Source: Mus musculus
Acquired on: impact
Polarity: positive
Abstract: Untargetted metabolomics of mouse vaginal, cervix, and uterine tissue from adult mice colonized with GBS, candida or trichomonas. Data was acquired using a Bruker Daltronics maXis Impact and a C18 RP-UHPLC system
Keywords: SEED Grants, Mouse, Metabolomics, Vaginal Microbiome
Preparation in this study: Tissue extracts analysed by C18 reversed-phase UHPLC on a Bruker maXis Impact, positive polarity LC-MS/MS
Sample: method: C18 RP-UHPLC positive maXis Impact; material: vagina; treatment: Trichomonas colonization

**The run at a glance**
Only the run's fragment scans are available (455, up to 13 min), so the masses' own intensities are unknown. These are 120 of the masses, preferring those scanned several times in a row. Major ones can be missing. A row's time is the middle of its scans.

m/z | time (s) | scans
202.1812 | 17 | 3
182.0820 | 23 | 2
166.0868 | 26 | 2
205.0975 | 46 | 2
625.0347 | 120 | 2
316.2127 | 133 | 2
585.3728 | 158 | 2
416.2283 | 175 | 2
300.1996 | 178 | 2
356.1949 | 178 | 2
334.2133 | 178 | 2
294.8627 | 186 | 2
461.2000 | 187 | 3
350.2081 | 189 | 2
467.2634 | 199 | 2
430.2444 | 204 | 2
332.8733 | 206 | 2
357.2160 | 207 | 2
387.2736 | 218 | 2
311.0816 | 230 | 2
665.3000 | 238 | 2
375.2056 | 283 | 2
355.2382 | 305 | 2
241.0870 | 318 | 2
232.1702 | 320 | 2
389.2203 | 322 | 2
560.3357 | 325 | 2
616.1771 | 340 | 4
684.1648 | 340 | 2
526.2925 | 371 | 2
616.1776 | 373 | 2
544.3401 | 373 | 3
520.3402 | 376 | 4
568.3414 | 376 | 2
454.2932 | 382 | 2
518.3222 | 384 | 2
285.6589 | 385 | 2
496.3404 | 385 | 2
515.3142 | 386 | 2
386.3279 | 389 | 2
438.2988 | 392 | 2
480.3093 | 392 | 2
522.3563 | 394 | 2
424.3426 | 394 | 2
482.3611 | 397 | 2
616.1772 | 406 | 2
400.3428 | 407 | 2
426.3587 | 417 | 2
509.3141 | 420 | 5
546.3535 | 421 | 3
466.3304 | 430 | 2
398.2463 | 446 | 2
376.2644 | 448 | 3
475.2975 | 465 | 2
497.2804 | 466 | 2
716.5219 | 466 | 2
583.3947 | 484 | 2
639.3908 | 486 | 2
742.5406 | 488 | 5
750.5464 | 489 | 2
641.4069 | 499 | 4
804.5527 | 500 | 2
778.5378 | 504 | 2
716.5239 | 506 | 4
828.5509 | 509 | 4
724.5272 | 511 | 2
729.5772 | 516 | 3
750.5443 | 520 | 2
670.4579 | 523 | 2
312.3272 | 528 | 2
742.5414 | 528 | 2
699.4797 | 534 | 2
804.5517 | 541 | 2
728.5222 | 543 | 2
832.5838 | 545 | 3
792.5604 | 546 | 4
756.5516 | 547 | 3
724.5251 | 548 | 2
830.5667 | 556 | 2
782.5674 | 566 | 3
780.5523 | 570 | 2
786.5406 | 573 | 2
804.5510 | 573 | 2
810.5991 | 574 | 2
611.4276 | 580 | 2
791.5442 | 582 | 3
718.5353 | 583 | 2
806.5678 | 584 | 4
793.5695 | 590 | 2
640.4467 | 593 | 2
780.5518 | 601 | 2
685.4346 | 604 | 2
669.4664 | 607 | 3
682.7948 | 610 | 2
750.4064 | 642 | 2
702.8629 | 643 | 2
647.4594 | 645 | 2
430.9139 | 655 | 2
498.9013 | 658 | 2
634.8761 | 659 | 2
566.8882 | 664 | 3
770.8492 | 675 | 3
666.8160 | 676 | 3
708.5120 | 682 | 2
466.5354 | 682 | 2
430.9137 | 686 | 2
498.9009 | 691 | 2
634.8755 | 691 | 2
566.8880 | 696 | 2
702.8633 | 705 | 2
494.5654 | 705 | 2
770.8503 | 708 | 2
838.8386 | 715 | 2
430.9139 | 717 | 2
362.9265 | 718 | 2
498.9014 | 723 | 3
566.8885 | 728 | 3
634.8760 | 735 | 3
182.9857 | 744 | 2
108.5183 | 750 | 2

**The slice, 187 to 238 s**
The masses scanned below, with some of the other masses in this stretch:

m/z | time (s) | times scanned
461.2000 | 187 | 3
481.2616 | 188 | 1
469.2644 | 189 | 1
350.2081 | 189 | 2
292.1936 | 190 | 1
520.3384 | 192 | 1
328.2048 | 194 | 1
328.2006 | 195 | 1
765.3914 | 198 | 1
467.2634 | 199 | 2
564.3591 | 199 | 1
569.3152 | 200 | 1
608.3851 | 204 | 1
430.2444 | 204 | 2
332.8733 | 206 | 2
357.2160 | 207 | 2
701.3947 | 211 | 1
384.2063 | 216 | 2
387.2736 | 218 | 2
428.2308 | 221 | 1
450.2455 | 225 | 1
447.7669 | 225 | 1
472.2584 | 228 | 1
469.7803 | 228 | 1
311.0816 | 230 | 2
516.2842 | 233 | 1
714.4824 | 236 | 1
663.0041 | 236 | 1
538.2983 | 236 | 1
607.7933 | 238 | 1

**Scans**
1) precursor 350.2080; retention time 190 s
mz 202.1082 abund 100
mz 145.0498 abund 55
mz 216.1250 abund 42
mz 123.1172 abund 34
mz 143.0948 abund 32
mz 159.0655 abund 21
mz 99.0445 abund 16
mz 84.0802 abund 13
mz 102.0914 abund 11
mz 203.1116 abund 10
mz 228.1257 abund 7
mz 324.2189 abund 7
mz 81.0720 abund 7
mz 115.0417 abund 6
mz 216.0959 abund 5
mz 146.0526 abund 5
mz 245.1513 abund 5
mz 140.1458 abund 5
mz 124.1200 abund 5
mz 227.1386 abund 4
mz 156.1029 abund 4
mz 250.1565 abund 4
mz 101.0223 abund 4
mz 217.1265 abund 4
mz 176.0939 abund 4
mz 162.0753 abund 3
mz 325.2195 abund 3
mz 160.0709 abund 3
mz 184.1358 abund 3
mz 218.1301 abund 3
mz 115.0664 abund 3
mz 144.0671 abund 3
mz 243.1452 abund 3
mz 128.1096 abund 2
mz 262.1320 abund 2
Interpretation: C18H28N3O4+; most likely C18H27N3O4 as [M+H]+. No structure assigned. A better scan would help confirm this. Confidence 0.75.
Ranked candidates for C18H27N3O4 [M+H]+: 6% Leu-Ala-Phe, CC(C)CC(N)C(=O)NC(C)C(=O)NC(Cc1ccccc1)C(=O)O | 6% Phe-Ala-Ile, CCC(C)C(NC(=O)C(C)NC(=O)C(N)Cc1ccccc1)C(=O)O | 4% Phe-Ile-Ala, CCC(C)C(NC(=O)C(N)Cc1ccccc1)C(=O)NC(C)C(=O)O | 4% Ala-Phe-Leu, CC(C)CC(NC(=O)C(Cc1ccccc1)NC(=O)C(C)N)C(=O)O | 4% Phe-Leu-Ala, CC(C)CC(NC(=O)C(N)Cc1ccccc1)C(=O)NC(C)C(=O)O | 76% none of these
Annotated peaks: 250.1565 C13H20N3O2+ | 245.1513 C11H21N2O4+ | 227.1386 C11H19N2O3+ | 216.1250 C10H18NO4+ | 202.1082 C9H16NO4+ | 159.0655 C7H11O4+ | 156.1029 C8H14NO2+ | 145.0498 C6H9O4+ | 123.1172 C9H15+ | 102.0914 C5H12NO+ | 99.0445 C5H7O2+ | 84.0802 C5H10N+

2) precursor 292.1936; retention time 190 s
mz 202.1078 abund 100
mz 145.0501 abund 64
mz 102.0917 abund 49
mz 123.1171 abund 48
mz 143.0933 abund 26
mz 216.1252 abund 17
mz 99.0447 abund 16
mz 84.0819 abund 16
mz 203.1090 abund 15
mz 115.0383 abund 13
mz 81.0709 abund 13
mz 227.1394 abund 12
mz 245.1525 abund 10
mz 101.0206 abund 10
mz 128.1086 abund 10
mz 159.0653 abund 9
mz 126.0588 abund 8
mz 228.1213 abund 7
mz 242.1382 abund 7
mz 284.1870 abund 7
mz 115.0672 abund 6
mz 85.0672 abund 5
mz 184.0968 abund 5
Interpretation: Fragments with one fitting formula: 128.1086 C7H14NO+, 84.0819 C5H10N+, 81.0709 C6H9+. No confident formula. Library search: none.

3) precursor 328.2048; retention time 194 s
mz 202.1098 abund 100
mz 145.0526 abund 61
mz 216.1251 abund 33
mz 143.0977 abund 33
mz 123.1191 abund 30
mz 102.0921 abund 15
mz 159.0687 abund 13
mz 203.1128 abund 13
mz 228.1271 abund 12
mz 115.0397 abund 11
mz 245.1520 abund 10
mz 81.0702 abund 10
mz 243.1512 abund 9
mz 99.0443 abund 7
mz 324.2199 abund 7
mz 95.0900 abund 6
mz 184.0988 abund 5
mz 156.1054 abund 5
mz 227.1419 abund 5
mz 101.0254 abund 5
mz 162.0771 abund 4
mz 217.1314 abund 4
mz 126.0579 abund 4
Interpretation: Fragments with one fitting formula: 115.0397 C5H7O3+, 81.0702 C6H9+. No confident formula. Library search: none.

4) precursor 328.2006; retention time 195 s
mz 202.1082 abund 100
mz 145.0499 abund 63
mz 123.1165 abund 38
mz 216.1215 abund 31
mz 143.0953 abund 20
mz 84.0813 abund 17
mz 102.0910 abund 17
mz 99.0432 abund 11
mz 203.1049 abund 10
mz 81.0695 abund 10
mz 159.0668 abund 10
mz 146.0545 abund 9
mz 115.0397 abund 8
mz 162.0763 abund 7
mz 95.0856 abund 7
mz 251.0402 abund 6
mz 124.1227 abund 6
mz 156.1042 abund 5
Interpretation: Fragments with one fitting formula: 115.0397 C5H7O3+, 95.0856 C7H11+, 84.0813 C5H10N+. No confident formula. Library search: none.

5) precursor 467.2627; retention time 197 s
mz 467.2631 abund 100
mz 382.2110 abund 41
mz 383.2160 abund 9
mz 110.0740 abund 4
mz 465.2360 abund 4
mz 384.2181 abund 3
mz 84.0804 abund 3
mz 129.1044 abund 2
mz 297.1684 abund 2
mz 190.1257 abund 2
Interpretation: Best ion formula, uncertain: C24H36N4NaO4+. Confidence 0.53.
Ranked candidates for C24H36N4O4 [M+Na]+: 11% CCCNC(=O)N(C)CC1Oc2ncc(C3=CCCC3)cc2C(=O)N(C(C)CO)CC1C | 6% CC(C)NC(=O)N(C)CC1Oc2ccc(NC(=O)C3CC3)cc2C(=O)N(C(C)C)CC1C (in silico) | 4% CC(C)NC(=O)N1CCC(CC(=O)O)C(CCN2CC3CC(C2)c2cccc(=O)n2C3)C1 | 79% none of these
Annotated peaks: 467.2631 precursor | 382.2110 C20H29N3NaO3+ loss of C4H7NO | 297.1684 C15H22N4NaO+ | 84.0804 C5H10N+

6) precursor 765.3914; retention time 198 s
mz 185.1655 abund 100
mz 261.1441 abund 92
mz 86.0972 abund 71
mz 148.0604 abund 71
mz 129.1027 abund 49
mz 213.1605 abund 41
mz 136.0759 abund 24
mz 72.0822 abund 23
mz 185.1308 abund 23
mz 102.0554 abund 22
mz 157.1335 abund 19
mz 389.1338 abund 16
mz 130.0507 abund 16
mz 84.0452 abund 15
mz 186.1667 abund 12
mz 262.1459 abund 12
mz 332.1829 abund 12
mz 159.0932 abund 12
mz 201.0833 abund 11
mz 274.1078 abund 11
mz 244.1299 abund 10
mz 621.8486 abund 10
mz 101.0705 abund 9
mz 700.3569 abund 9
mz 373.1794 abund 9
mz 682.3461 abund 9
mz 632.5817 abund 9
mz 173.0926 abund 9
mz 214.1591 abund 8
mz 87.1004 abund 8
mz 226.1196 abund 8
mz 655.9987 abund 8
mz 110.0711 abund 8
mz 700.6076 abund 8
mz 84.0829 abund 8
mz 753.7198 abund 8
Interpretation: Fragments with one fitting formula: 130.0507 C5H8NO3+, 110.0711 C5H8N3+, 102.0554 C4H8NO2+, 101.0705 C4H9N2O+, 86.0972 C5H12N+, 84.0452 C4H6NO+, 72.0822 C4H10N+. No confident formula. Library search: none.

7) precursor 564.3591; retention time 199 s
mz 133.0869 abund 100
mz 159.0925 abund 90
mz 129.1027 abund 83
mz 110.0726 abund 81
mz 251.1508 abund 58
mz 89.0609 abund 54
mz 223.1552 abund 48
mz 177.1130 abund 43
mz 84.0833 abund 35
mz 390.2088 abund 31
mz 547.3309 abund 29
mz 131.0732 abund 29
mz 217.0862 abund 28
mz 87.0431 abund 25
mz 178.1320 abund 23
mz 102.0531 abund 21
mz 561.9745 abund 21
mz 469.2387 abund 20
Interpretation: Ion formula C24H54NO13+; adduct and structure open. A better scan would help confirm this. Confidence 0.94.
Annotated peaks: 547.3309 C24H51O13+ loss of NH3 | 251.1508 C11H23O6+ | 223.1552 C10H23O5+ | 217.0862 C13H13O3+ | 177.1130 C8H17O4+ | 133.0869 C6H13O3+ | 89.0609 C4H9O2+

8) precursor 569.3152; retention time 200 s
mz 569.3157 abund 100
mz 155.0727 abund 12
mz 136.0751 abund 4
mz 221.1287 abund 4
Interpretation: Ion formula C24H50NaO13+; adduct and structure open. Another ion of the same compound would help confirm this.

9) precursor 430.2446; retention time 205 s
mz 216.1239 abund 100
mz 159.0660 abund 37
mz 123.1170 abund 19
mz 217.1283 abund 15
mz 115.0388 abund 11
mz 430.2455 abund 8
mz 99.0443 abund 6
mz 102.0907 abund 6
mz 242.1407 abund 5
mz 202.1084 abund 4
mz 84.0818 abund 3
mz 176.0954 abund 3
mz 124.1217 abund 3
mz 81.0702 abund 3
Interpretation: [M+H]+ of C21H35NO8, probably COC(=O)CCC(=O)OCCN1C(C)(C)CC(OC(=O)CCC(=O)OC)CC1(C)C. Confidence 0.78.
Ranked candidates for C21H35NO8 [M+H]+: 78% COC(=O)CCC(=O)OCCN1C(C)(C)CC(OC(=O)CCC(=O)OC)CC1(C)C | 22% none of these
Annotated peaks: 430.2455 precursor | 242.1407 C12H20NO4+ | 216.1239 C10H18NO4+ | 202.1084 C9H16NO4+ | 159.0660 C7H11O4+ | 123.1170 C9H15+ | 115.0388 C5H7O3+ | 102.0907 C5H12NO+ | 99.0443 C5H7O2+

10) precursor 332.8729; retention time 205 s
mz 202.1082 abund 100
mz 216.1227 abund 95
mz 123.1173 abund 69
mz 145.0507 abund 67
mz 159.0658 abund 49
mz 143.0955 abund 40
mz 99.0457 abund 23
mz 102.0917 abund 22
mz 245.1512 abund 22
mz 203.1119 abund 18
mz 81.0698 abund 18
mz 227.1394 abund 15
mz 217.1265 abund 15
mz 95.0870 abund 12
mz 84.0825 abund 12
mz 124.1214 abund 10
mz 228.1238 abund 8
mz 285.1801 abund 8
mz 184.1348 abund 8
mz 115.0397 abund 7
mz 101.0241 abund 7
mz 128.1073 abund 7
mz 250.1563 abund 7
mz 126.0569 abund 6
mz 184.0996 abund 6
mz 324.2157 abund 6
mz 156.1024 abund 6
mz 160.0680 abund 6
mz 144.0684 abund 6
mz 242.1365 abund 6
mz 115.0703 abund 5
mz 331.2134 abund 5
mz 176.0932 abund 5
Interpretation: Fragments with one fitting formula: 123.1173 C9H15+, 115.0397 C5H7O3+, 101.0241 C4H5O3+, 95.0870 C7H11+, 81.0698 C6H9+. No confident formula. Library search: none.

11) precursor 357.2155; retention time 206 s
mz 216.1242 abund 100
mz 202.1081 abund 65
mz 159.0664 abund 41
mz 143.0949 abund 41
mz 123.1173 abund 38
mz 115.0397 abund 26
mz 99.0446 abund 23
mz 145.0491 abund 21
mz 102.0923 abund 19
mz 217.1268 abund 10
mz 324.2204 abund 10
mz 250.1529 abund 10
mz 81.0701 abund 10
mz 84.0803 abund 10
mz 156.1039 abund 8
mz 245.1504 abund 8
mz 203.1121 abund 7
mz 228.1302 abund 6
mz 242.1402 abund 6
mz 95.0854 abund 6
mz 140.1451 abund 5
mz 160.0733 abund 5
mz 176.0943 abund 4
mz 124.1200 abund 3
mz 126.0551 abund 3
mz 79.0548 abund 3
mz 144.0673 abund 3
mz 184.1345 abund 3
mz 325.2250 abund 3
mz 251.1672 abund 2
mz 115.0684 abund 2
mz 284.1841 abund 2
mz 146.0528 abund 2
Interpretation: Likely magnesium adduct ion: MgC17H34N2O2Cl+. Confidence 0.51.

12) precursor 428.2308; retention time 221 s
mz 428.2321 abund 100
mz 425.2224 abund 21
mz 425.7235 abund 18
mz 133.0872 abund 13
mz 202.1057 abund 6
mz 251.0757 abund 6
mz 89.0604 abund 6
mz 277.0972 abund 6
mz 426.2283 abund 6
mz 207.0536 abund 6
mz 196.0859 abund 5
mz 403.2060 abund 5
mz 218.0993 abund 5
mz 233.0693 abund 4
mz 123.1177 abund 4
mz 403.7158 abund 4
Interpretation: Fragments with one fitting formula: 133.0872 C6H13O3+, 123.1177 C9H15+, 89.0604 C4H9O2+. No confident formula. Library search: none.

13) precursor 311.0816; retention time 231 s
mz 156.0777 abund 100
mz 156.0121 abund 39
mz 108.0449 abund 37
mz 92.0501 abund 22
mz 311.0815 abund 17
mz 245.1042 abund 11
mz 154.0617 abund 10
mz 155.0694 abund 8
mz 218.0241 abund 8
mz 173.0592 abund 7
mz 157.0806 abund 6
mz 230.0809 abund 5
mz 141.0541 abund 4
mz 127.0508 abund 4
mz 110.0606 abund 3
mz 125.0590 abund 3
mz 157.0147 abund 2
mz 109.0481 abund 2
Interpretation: [M+H]+ of C12H14N4O4S, probably Sulfadimethoxine, COc1cc(NS(=O)(=O)c2ccc(N)cc2)nc(OC)n1. Confidence 0.79. Class: Benzene and substituted derivatives.
Ranked candidates for C12H14N4O4S [M+H]+: 79% Sulfadimethoxine, COc1cc(NS(=O)(=O)c2ccc(N)cc2)nc(OC)n1 | 9% sulphamoprine, COc1cc(OC)nc(NS(=O)(=O)c2ccc(N)cc2)n1 | 5% Sulfadoxine, COc1ncnc(NS(=O)(=O)c2ccc(N)cc2)c1OC | 7% none of these
Annotated peaks: 311.0815 precursor | 245.1042 C12H13N4O2+ loss of H2O2S | 218.0241 C6H8N3O4S+ loss of C6H7N | 156.0777 C6H10N3O2+ | 156.0121 C6H6NO2S+ | 154.0617 C6H8N3O2+ | 108.0449 C6H6NO+ | 92.0501 C6H6N+

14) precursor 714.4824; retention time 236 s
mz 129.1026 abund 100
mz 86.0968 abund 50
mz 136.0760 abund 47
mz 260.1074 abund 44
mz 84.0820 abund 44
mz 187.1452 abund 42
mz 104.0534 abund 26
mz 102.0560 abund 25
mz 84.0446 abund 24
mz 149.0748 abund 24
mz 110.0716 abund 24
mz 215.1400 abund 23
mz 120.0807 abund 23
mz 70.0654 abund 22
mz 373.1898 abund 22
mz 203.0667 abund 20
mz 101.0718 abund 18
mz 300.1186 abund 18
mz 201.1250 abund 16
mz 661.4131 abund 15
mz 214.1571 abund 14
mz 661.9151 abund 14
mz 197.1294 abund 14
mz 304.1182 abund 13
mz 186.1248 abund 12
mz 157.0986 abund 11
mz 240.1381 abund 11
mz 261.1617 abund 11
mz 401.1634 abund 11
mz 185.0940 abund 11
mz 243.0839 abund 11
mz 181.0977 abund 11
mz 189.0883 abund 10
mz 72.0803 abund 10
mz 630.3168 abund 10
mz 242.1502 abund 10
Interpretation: Fragments with one fitting formula: 120.0807 C8H10N+, 102.0560 C4H8NO2+, 101.0718 C4H9N2O+, 86.0968 C5H12N+, 84.0820 C5H10N+, 84.0446 C4H6NO+, 72.0803 C4H10N+, 70.0654 C4H8N+. No confident formula. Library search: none.

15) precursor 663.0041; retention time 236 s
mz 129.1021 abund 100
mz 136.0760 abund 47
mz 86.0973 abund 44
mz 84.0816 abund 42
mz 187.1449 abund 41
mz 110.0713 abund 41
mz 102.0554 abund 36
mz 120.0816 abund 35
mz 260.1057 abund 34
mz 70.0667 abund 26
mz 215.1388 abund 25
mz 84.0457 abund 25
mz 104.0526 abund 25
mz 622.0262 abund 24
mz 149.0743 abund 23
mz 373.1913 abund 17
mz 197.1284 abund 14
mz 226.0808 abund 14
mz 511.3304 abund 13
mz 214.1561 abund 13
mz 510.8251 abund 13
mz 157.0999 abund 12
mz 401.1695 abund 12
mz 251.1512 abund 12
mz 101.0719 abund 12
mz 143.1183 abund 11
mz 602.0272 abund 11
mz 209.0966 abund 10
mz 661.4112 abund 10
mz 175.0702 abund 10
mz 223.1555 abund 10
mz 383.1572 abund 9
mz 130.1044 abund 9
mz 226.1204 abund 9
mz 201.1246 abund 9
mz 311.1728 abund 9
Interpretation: Fragments with one fitting formula: 120.0816 C8H10N+, 110.0713 C5H8N3+, 102.0554 C4H8NO2+, 101.0719 C4H9N2O+, 86.0973 C5H12N+, 84.0816 C5H10N+, 84.0457 C4H6NO+. No confident formula. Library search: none.

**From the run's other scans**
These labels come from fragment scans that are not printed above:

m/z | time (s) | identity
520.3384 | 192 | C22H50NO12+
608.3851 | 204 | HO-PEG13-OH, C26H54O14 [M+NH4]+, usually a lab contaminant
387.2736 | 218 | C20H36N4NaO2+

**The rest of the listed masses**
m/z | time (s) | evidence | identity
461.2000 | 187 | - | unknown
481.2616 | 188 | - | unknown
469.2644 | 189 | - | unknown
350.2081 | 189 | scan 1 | probably C18H27N3O4 [M+H]+
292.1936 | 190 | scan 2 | unknown
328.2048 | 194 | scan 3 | unknown
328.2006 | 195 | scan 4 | unknown
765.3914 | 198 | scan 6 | unknown
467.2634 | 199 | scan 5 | tentatively C24H36N4NaO4+
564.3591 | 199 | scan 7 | probably C24H54NO13+
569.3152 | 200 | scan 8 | probably C24H50NaO13+
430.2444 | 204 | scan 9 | likely COC(=O)CCC(=O)OCCN1C(C)(C)CC(OC(=O)CCC(=O)OC)CC1(C)C, C21H35NO8 [M+H]+, usually a lab contaminant
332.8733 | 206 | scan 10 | unknown
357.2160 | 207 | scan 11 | probably a magnesium adduct ion
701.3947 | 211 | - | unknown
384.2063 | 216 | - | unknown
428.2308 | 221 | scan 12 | unknown
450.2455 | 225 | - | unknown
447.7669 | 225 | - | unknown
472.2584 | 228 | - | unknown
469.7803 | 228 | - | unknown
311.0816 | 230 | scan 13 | likely Sulfadimethoxine, C12H14N4O4S [M+H]+, often an added standard
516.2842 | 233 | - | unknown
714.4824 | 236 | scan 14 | unknown
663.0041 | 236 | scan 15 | unknown
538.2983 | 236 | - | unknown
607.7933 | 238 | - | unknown